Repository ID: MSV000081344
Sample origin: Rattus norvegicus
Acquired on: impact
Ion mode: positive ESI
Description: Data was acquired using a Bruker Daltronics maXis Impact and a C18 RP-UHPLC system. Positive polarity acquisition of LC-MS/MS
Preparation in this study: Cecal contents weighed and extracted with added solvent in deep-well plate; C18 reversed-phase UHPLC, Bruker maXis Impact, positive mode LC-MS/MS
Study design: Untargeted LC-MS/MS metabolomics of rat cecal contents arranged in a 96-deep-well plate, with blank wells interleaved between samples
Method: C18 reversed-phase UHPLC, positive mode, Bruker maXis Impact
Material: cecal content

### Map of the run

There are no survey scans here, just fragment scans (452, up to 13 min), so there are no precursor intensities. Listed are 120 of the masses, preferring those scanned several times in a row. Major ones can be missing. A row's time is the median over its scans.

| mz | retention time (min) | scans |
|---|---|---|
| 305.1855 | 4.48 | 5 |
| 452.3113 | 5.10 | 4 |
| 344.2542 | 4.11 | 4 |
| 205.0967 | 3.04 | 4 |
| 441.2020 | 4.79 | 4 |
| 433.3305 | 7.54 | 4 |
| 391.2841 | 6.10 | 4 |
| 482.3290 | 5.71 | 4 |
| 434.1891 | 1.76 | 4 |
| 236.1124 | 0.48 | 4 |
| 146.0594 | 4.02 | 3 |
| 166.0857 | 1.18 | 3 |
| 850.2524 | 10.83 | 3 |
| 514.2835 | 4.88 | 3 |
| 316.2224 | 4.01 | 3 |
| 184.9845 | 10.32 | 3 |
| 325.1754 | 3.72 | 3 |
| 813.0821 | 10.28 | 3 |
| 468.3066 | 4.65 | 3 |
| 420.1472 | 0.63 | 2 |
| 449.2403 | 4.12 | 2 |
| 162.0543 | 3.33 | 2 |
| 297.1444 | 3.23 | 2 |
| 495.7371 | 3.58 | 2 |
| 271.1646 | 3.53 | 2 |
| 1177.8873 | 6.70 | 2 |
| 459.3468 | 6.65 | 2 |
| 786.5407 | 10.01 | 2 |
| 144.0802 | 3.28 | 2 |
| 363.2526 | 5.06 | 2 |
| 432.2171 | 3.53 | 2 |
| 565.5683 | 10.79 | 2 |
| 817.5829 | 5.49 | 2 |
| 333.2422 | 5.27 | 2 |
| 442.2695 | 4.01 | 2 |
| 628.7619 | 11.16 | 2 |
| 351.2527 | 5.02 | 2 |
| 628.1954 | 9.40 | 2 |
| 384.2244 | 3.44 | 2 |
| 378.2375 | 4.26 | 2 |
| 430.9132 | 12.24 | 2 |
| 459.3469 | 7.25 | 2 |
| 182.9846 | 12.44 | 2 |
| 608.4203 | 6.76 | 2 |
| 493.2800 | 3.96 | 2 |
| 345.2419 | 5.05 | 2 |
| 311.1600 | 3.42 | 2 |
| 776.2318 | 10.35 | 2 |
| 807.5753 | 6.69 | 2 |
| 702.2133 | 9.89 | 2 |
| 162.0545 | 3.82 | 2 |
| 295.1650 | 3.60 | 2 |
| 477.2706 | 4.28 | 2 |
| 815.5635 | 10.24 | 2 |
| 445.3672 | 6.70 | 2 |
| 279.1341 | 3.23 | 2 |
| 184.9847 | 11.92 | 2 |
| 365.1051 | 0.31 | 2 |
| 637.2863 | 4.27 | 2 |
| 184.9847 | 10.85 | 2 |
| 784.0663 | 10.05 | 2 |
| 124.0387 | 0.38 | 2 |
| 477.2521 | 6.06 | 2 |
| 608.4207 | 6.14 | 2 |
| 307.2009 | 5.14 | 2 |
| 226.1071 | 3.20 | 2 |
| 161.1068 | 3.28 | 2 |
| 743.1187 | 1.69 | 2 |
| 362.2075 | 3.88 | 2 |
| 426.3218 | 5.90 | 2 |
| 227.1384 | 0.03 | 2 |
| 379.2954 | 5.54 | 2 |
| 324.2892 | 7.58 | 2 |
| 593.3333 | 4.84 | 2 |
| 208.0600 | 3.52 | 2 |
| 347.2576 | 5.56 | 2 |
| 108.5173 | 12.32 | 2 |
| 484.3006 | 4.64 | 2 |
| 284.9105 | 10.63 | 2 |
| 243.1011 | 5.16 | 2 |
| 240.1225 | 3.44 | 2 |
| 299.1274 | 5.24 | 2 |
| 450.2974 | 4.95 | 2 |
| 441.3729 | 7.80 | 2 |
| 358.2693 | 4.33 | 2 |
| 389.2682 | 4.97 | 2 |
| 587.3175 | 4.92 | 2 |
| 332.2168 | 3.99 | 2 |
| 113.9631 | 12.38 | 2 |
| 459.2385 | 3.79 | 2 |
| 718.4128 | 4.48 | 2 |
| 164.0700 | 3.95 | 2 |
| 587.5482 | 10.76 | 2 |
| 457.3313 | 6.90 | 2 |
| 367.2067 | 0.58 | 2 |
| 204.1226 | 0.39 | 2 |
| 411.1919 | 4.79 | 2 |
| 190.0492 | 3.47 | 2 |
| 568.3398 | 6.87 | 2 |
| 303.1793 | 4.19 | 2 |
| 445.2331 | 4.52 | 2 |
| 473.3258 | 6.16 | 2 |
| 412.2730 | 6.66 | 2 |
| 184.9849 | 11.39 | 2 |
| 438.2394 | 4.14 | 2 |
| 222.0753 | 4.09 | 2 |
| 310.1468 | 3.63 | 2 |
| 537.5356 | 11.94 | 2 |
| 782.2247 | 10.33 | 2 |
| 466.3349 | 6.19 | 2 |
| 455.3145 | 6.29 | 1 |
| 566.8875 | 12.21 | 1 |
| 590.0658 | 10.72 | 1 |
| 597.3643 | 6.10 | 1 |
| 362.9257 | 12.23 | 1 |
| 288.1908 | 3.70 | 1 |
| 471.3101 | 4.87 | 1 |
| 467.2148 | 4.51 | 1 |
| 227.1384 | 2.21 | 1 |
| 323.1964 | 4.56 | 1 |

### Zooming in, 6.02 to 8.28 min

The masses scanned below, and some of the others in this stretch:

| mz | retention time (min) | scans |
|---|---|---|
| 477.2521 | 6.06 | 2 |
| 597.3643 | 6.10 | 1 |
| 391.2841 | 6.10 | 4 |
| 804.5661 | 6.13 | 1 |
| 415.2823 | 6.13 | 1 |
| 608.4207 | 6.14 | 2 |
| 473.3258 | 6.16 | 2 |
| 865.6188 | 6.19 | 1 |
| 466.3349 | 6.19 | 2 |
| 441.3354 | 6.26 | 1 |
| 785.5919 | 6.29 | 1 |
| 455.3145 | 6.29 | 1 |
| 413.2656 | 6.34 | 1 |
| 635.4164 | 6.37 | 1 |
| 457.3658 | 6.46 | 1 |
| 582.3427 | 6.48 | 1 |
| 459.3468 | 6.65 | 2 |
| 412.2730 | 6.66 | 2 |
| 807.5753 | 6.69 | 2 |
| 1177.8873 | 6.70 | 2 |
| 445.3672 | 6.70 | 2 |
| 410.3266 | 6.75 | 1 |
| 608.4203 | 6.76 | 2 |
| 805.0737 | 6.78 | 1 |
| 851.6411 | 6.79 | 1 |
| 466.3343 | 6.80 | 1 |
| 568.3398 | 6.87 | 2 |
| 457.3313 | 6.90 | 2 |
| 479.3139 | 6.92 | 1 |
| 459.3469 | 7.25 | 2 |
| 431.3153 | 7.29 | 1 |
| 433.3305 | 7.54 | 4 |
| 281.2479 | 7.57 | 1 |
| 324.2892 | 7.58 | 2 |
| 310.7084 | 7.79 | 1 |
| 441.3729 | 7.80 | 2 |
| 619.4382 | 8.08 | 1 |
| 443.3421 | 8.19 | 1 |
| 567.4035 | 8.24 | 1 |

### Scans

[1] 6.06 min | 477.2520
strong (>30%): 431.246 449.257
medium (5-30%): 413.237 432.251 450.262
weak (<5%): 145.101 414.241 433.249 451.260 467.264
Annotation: Mass differences fit CO to 449.257, CH2O2 to 431.246.

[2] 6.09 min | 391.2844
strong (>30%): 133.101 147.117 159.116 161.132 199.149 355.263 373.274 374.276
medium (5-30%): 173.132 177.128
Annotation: Likely formula C24H38O4 ([M+H]+, ion C24H39O4+). Class: Steroids and steroid derivatives.
Peak formulas, by exact mass:
  133.101 C10H13+
  147.117 C11H15+
  159.116 C12H15+
  161.132 C12H17+
  173.132 C13H17+
  177.128 C12H17O+
  199.149 C15H19+
  355.263 C24H35O2+ (loss of 2 H2O)
  373.274 C24H37O3+ (loss of H2O)
Possible structures for C24H38O4 [M+H]+ (probability):
  CC(CCC(=O)O)C1CCC2C3CC(=O)C4CC(O)CCC4(C)C3CCC12C 9%
  3beta,7beta-Dihydroxychol-5-en-24-oic Acid, CC(CCC(=O)O)C1CCC2C3C(O)C=C4CC(O)CCC4(C)C3CCC12C 5%
  none of these 86%

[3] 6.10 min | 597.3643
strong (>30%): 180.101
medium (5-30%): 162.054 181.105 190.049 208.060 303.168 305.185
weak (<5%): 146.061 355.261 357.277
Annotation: [M+H]+ of C33H48N4O6; best candidate, uncertain: Stercobilinogen, CCC1C(=O)NC(Cc2[nH]c(Cc3[nH]c(CC4NC(=O)C(C)C4CC)c(C)c3CCC(=O)O)c(CCC(=O)O)c2C)C1C. Class: Tetrapyrroles and derivatives. This scan alone may not settle the call.
Peak formulas, by exact mass:
  162.054 C9H8NO2+
  180.101 C10H14NO2+
  190.049 C10H8NO3+
  208.060 C10H10NO4+
  303.168 C17H23N2O3+
  305.185 C17H25N2O3+
  357.277 C24H37O2+
Possible structures for C33H48N4O6 [M+H]+ (probability):
  Stercobilinogen, CCC1C(=O)NC(Cc2[nH]c(Cc3[nH]c(CC4NC(=O)C(C)C4CC)c(C)c3CCC(=O)O)c(CCC(=O)O)c2C)C1C 65%
  none of these 35%

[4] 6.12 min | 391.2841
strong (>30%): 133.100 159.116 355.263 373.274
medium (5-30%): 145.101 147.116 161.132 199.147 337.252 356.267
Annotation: Likely formula C24H38O4 ([M+H]+, ion C24H39O4+). Class: Steroids and steroid derivatives.
Peak formulas, by exact mass:
  133.100 C10H13+
  145.101 C11H13+
  147.116 C11H15+
  159.116 C12H15+
  161.132 C12H17+
  199.147 C15H19+
  337.252 C24H33O+ (loss of 3 H2O)
  355.263 C24H35O2+ (loss of 2 H2O)
  373.274 C24H37O3+ (loss of H2O)
Possible structures for C24H38O4 [M+H]+ (probability):
  CC(CCC(=O)O)C1CCC2C3CC(=O)C4CC(O)CCC4(C)C3CCC12C 9%
  3beta,7beta-Dihydroxychol-5-en-24-oic Acid, CC(CCC(=O)O)C1CCC2C3C(O)C=C4CC(O)CCC4(C)C3CCC12C 5%
  none of these 86%

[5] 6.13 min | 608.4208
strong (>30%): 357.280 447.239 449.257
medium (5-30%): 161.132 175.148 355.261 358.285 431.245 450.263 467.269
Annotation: Fragments with one fitting formula: 161.132 C12H17+.

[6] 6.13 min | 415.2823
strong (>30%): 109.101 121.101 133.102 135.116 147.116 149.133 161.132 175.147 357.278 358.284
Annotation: Composition C24H40NaO4+; not identified further. Class: Steroids and steroid derivatives.
Peak formulas, by exact mass:
  109.101 C8H13+
  121.101 C9H13+
  135.116 C10H15+
  147.116 C11H15+
  149.133 C11H17+
  161.132 C12H17+
  175.147 C13H19+

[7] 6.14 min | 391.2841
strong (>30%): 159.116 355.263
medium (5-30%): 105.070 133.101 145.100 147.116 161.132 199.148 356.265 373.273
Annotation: Likely formula C24H38O4 ([M+H]+, ion C24H39O4+).
Peak formulas, by exact mass:
  105.070 C8H9+
  133.101 C10H13+
  145.100 C11H13+
  147.116 C11H15+
  159.116 C12H15+
  161.132 C12H17+
  199.148 C15H19+
  355.263 C24H35O2+ (loss of 2 H2O)
  373.273 C24H37O3+ (loss of H2O)
Possible structures for C24H38O4 [M+H]+ (probability):
  CC(CCC(=O)O)C1CCC2C3CC(=O)C4CC(O)CCC4(C)C3CCC12C 9%
  3beta,7beta-Dihydroxychol-5-en-24-oic Acid, CC(CCC(=O)O)C1CCC2C3C(O)C=C4CC(O)CCC4(C)C3CCC12C 5%
  none of these 86%

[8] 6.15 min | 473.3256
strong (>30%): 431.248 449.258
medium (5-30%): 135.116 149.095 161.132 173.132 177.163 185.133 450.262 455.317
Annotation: Ion formula probably C29H45O5+. Some main peaks are unassigned, so the spectrum may be mixed.

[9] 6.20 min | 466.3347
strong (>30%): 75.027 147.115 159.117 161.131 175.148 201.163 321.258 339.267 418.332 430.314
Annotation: [M+H]+ of C27H47NO3S; a weak lead is CSCCNC(=O)CCC(C)C1CCC2C3C(O)CC4CC(O)CCC4(C)C3CCC12C or something close to it. Class: Steroids and steroid derivatives.
Peak formulas, by exact mass:
  75.027 C3H7S+
  147.115 C11H15+
  159.117 C12H15+
  161.131 C12H17+
  175.148 C13H19+
  201.163 C15H21+
  339.267 C24H35O+
  418.332 C26H44NO3+ (loss of CH4S)
  430.314 C27H44NOS+ (loss of 2 H2O)

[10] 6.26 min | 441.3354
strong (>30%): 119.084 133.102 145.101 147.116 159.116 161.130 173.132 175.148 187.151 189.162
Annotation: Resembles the [M+H]+ spectrum of 3-Hydroxy-11-ursen-28,13-olide (CC1CCC23CCC4(C)C5(C)CCC6C(C)(C)C(O)CCC6(C)C5C=CC4(OC2=O)C3C1C, m/z 455.3520); the precursor differs by -CH2. Likely C29H44O3, observed as [M+H]+. Treat the relationship as a lead only.
Peak formulas, by exact mass:
  119.084 C9H11+
  133.102 C10H13+
  145.101 C11H13+
  147.116 C11H15+
  159.116 C12H15+
  173.132 C13H17+
  175.148 C13H19+
  189.162 C14H21+

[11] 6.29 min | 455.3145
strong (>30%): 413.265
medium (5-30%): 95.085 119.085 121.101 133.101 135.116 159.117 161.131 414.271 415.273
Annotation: Mass differences fit C3H6 to 413.265. Fragments with one fitting formula: 159.117 C12H15+, 135.116 C10H15+, 133.101 C10H13+, 121.101 C9H13+, 119.085 C9H11+, 95.085 C7H11+.

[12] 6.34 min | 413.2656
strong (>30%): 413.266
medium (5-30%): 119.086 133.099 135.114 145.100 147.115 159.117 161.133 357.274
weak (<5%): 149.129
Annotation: Likely formula C24H38O4 ([M+Na]+, ion C24H38NaO4+).
Peak formulas, by exact mass:
  119.086 C9H11+
  145.100 C11H13+
  159.117 C12H15+
  161.133 C12H17+
  357.274 C22H38NaO2+ (loss of C2O2)
  413.266 precursor
Possible structures for C24H38O4 [M+Na]+ (probability):
  3alpha,12beta-Dihydroxy-5beta-chol-9(11)-en-24-oic Acid, CC(CCC(=O)O)C1CCC2C3CCC4CC(O)CCC4(C)C3=CC(O)C12C 20%
  3beta,6beta-Dihydroxychol-4-en-24-oic Acid, CC(CCC(=O)O)C1CCC2C3CC(O)C4=CC(O)CCC4(C)C3CCC12C 9%
  3beta,19-Dihydroxychol-5-en-24-oic Acid, CC(CCC(=O)O)C1CCC2C3CC=C4CC(O)CCC4(CO)C3CCC12C 5%
  3beta,7beta-Dihydroxychol-5-en-24-oic Acid, CC(CCC(=O)O)C1CCC2C3C(O)C=C4CC(O)CCC4(C)C3CCC12C 4%
  none of these 62%

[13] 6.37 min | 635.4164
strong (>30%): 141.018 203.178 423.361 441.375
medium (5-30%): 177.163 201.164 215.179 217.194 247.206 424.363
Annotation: Likely formula C36H58O9 ([M+H]+, ion C36H59O9+).
Peak formulas, by exact mass:
  141.018 C6H5O4+
  177.163 C13H21+
  201.164 C15H21+
  203.178 C15H23+
  215.179 C16H23+
  217.194 C16H25+
  247.206 C17H27O+
  423.361 C30H47O+
Possible structures for C36H58O9 [M+H]+ (probability):
  soyasapogenol B 3-O-beta-glucuronide, CC1(C)CC(O)C2(C)CCC3(C)C(=CCC4C5(C)CCC(OC6OC(C(=O)O)C(O)C(O)C6O)C(C)(CO)C5CCC43C)C2C1 17%
  none of these 83%

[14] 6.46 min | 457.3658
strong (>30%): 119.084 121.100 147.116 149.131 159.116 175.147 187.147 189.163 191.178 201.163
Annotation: Likely formula C30H48O3 ([M+H]+, ion C30H49O3+).
Peak formulas, by exact mass:
  119.084 C9H11+
  121.100 C9H13+
  147.116 C11H15+
  149.131 C11H17+
  159.116 C12H15+
  175.147 C13H19+
  187.147 C14H19+
  189.163 C14H21+
  191.178 C14H23+
  201.163 C15H21+
Possible structures for C30H48O3 [M+H]+ (probability):
  Ursolic acid (Malol), CC1CC(C(=O)O)C2CCC3(C)C(=CCC4C5(C)CCC(O)C(C)(C)C5CCC43C)C2C1C 7%
  CC1CCC2(C=O)CCC3(C)C(=CCC4C5(C)CC(O)C(O)C(C)(C)C5CCC43C)C2C1C 6%
  Oleanolic acid, CC1(C)CCC2(C(=O)O)CCC3(C)C(=CCC4C5(C)CCC(O)C(C)(C)C5CCC43C)C2C1 4%
  C=C(C)C1CCC2(C=O)C(O)CC3(C)C(CCC4C5(C)CCC(O)C(C)(C)C5CCC43C)C12 3%
  none of these 80%

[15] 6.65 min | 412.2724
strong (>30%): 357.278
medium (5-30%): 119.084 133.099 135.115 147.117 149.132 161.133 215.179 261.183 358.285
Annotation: Fragments with one fitting formula: 149.132 C11H17+, 147.117 C11H15+.

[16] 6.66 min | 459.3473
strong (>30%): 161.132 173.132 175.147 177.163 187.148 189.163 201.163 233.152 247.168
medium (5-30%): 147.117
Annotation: Likely formula C29H46O4 ([M+H]+, ion C29H47O4+). Class: Prenol lipids.
Peak formulas, by exact mass:
  147.117 C11H15+
  161.132 C12H17+
  173.132 C13H17+
  175.147 C13H19+
  177.163 C13H21+
  187.148 C14H19+
  189.163 C14H21+
  201.163 C15H21+
  233.152 C15H21O2+
  247.168 C16H23O2+

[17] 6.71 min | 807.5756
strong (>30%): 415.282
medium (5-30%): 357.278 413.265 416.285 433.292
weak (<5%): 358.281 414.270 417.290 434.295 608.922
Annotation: Composition C48H80NaO8+; not identified further. Class: Steroids and steroid derivatives.
Peak formulas, by exact mass:
  357.278 C24H37O2+

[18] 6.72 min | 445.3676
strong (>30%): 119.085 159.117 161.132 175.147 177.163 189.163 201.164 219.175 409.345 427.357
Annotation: Likely formula C29H48O3 ([M+H]+, ion C29H49O3+).
Peak formulas, by exact mass:
  119.085 C9H11+
  159.117 C12H15+
  161.132 C12H17+
  175.147 C13H19+
  177.163 C13H21+
  189.163 C14H21+
  201.164 C15H21+
  219.175 C15H23O+
  409.345 C29H45O+ (loss of 2 H2O)
  427.357 C29H47O2+ (loss of H2O)

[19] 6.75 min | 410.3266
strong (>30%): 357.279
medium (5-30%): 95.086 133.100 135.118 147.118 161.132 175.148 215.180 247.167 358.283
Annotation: [M+NH4]+ of C24H40O4; a weak lead is ChenoDeoxyCholic acid, CC(CCC(=O)O)C1CCC2C3C(O)CC4CC(O)CCC4(C)C3CCC12C or something close to it. Class: Steroids and steroid derivatives. This scan alone may not settle the call.
Peak formulas, by exact mass:
  95.086 C7H11+
  133.100 C10H13+
  161.132 C12H17+
  175.148 C13H19+
  357.279 C24H37O2+ (loss of 2 H2O + NH3)
Possible structures for C24H40O4 [M+NH4]+ (probability):
  ChenoDeoxyCholic acid, CC(CCC(=O)O)C1CCC2C3C(O)CC4CC(O)CCC4(C)C3CCC12C 8%
  Deoxycholic acid, CC(CCC(=O)O)C1CCC2C3CCC4CC(O)CCC4(C)C3CC(O)C12C 7%
  Hyodeoxycholic acid, CC(CCC(=O)O)C1CCC2C3CC(O)C4CC(O)CCC4(C)C3CCC12C 6%
  none of these 79%

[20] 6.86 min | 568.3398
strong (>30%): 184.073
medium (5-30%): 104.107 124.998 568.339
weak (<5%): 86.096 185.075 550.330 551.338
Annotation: Lipid: LPC 22:6 (C30H50NO7P, [M+H]+).
Peak formulas, by exact mass:
  104.107 C5H14NO+
  124.998 C2H6O4P+
  184.073 C5H15NO4P+
  568.339 precursor

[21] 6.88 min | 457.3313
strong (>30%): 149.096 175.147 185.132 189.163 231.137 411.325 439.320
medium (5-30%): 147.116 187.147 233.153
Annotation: Likely formula C29H44O4 ([M+H]+, ion C29H45O4+).
Peak formulas, by exact mass:
  147.116 C11H15+
  149.096 C10H13O+
  175.147 C13H19+
  185.132 C14H17+
  187.147 C14H19+
  189.163 C14H21+
  231.137 C15H19O2+
  233.153 C15H21O2+
  411.325 C28H43O2+ (loss of CH2O2)
  439.320 C29H43O3+ (loss of H2O)
Possible structures for C29H44O4 [M+H]+ (probability):
  30-Norhederagenin, C=C1CCC2(C(=O)O)CCC3(C)C(=CCC4C5(C)CCC(O)C(C)(CO)C5CCC43C)C2C1 11%
  CC(C)=CCCC1=C2C(CC3(C)C2CC(O)C2C4(C)CCC(O)C(C)C4CCC23C)OC1=O 4%
  none of these 85%

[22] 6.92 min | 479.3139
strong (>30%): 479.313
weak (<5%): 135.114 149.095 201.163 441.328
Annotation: Comes out with scan 21, and together they fit one molecule, C29H44O4, as [M+H]+ there and [M+Na]+ here. Without that clue: Composition C24H48O7P+; not identified further. Possibly formed in the source.
Peak formulas, by exact mass:
  149.095 C10H13O+
  201.163 C15H21+
  479.313 precursor

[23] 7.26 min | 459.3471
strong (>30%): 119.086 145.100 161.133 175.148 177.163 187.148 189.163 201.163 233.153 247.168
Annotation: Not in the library, but it fragments like ilexgeninA (CC1CCC2(C(=O)O)CCC3(C)C(=CCC4C5(C)CCC(O)C(C)(C(=O)O)C5CCC43C)C2C1(C)O) offset by -43.9898 = -CO2. Ion C29H47O4+, neutral C29H46O4. The scaffold is a hypothesis.
Peak formulas, by exact mass:
  119.086 C9H11+
  145.100 C11H13+
  175.148 C13H19+
  177.163 C13H21+
  187.148 C14H19+
  189.163 C14H21+
  201.163 C15H21+
  247.168 C16H23O2+

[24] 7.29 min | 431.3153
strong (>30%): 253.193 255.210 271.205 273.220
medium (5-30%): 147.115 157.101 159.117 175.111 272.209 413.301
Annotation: Composition C27H43O4+; not identified further. Class: Steroids and steroid derivatives.
Peak formulas, by exact mass:
  147.115 C11H15+
  157.101 C12H13+
  159.117 C12H15+
  175.111 C12H15O+
  253.193 C19H25+
  255.210 C19H27+
  271.205 C19H27O+
  273.220 C19H29O+
  413.301 C27H41O3+ (loss of H2O)

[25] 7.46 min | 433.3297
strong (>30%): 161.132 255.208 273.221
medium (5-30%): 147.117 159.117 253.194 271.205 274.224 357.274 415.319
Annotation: Likely formula C27H44O4 ([M+H]+, ion C27H45O4+).
Peak formulas, by exact mass:
  147.117 C11H15+
  159.117 C12H15+
  161.132 C12H17+
  255.208 C19H27+
  271.205 C19H27O+
  273.221 C19H29O+
  415.319 C27H43O3+ (loss of H2O)

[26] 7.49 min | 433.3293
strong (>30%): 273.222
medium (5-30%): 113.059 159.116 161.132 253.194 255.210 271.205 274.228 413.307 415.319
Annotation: Likely formula C27H44O4 ([M+H]+, ion C27H45O4+).
Peak formulas, by exact mass:
  113.059 C6H9O2+
  159.116 C12H15+
  161.132 C12H17+
  255.210 C19H27+
  271.205 C19H27O+
  273.222 C19H29O+
  415.319 C27H43O3+ (loss of H2O)

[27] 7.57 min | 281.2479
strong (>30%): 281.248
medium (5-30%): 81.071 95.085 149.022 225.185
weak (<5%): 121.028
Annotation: Likely formula C18H32O2 ([M+H]+, ion C18H33O2+).
Peak formulas, by exact mass:
  95.085 C7H11+
  225.185 C14H25O2+ (loss of C4H8)
  281.248 precursor
Possible structures for C18H32O2 [M+H]+ (probability):
  tert-butyl tetradec-2-ynoate, CCCCCCCCCCCC#CC(=O)OC(C)(C)C 11%
  7Z,11E-Hexadecadienyl acetate, CCCCC=CCCC=CCCCCCCOC(C)=O 4%
  none of these 85%

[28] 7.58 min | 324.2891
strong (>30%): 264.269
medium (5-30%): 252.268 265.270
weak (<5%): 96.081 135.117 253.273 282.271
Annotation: Probably Cer 20:1;O2, C20H39NO3, as [M+H-H2O]+.
Peak formulas, by exact mass:
  96.081 C6H10N+
  252.268 C17H34N+ (loss of C3H4O2)
  264.269 C18H34N+ (loss of C2H4O2)

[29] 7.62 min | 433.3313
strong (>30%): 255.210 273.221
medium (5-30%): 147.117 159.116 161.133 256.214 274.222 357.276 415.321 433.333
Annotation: Composition C27H45O4+; not identified further.
Peak formulas, by exact mass:
  147.117 C11H15+
  159.116 C12H15+
  161.133 C12H17+
  255.210 C19H27+
  273.221 C19H29O+
  357.276 C24H37O2+ (loss of C3H8O2)
  415.321 C27H43O3+ (loss of H2O)
  433.333 precursor

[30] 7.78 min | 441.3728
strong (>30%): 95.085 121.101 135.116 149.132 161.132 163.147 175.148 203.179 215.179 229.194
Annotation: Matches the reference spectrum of Soyaspongenol C. Formula C30H48O2, ion [M+H]+, structure CC1(C)C=CC2(C)CCC3(C)C(=CCC4C5(C)CCC(O)C(C)(CO)C5CCC43C)C2C1. Isomers are not excluded. (Lipids and lipid-like molecules > Prenol lipids).
Peak formulas, by exact mass:
  95.085 C7H11+
  121.101 C9H13+
  135.116 C10H15+
  149.132 C11H17+
  161.132 C12H17+
  163.147 C12H19+
  175.148 C13H19+
  203.179 C15H23+
  215.179 C16H23+
  229.194 C17H25+

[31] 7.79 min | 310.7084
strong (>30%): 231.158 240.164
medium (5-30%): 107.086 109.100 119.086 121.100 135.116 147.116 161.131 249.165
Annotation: Fragments with one fitting formula: 109.100 C8H13+, 107.086 C8H11+.

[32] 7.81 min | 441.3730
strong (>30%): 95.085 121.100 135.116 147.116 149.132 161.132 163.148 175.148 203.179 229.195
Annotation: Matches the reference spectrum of Soyaspongenol C. Formula C30H48O2, ion [M+H]+, structure OCC1(C)C(O)CCC2(C)C1CCC1(C)C2CC=C2C3CC(C)(C)C=CC3(C)CCC21C. Belongs to Prenol lipids.
Peak formulas, by exact mass:
  95.085 C7H11+
  121.100 C9H13+
  135.116 C10H15+
  147.116 C11H15+
  149.132 C11H17+
  161.132 C12H17+
  163.148 C12H19+
  175.148 C13H19+
  203.179 C15H23+
  229.195 C17H25+

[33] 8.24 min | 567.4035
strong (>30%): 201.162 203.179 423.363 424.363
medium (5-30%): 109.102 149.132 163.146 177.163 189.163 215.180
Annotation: Composition C36H55O5+; not identified further. Class: Prenol lipids.
Peak formulas, by exact mass:
  109.102 C8H13+
  149.132 C11H17+
  163.146 C12H19+
  177.163 C13H21+
  189.163 C14H21+
  201.162 C15H21+
  203.179 C15H23+
  215.180 C16H23+
  423.363 C30H47O+

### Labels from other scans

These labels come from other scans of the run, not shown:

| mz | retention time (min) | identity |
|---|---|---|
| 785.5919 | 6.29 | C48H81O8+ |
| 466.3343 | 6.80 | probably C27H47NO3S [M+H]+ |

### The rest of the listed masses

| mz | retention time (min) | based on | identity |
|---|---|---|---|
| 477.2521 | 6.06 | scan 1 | no label |
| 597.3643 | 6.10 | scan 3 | tentatively Stercobilinogen, C33H48N4O6 [M+H]+ |
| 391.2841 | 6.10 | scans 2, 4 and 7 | probably C24H38O4 [M+H]+ |
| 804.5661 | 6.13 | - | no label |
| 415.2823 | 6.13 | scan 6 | C24H40NaO4+ |
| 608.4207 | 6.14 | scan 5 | no label |
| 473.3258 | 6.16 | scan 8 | tentatively C29H45O5+ (the spectrum may be mixed) |
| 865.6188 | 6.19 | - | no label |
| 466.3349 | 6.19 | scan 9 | tentatively CSCCNC(=O)CCC(C)C1CCC2C3C(O)CC4CC(O)CCC4(C)C3CCC12C or an isomer, C27H47NO3S [M+H]+ |
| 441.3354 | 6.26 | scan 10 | probably C29H44O3 [M+H]+ |
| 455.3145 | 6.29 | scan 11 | no label |
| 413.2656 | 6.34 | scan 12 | probably C24H38O4 [M+Na]+ |
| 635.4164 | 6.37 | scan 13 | probably C36H58O9 [M+H]+ |
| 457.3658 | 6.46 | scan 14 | probably C30H48O3 [M+H]+ |
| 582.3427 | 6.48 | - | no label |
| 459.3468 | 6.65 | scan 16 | probably C29H46O4 [M+H]+ |
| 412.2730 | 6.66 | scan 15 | no label |
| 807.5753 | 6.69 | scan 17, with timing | probably [2M+Na]+ of the molecule that gives 410.3266 (tentatively ChenoDeoxyCholic acid or an isomer) |
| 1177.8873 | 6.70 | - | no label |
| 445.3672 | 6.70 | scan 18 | probably C29H48O3 [M+H]+ |
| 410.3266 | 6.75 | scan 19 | tentatively ChenoDeoxyCholic acid or an isomer, C24H40O4 [M+NH4]+ |
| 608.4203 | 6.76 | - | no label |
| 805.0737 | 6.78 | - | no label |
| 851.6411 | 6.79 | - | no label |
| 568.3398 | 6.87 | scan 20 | LPC 22:6, C30H50NO7P [M+H]+ |
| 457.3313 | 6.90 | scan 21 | probably C29H44O4 [M+H]+ |
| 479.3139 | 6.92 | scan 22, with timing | probably C24H48O7P+, though it may just be [M+Na]+ of the molecule that gives 457.3313 (C29H44O4) |
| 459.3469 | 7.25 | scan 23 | C29H47O4+ |
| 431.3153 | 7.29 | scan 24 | C27H43O4+ |
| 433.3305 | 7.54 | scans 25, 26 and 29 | probably C27H44O4 [M+H]+ |
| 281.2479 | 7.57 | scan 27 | probably C18H32O2 [M+H]+ |
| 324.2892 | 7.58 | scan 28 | likely Cer 20:1;O2, C20H39NO3 [M+H-H2O]+ |
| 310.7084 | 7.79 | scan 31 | no label |
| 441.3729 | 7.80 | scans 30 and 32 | putatively Soyaspongenol C, C30H48O2 [M+H]+ |
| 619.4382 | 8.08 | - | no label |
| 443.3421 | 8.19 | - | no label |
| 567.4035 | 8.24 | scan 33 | C36H55O5+ |

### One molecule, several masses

- At 6.75 min, 2 masses probably come from one molecule, tentatively ChenoDeoxyCholic acid or an isomer (C24H40O4): 410.3266 [M+NH4]+ and 807.5753 [2M+Na]+.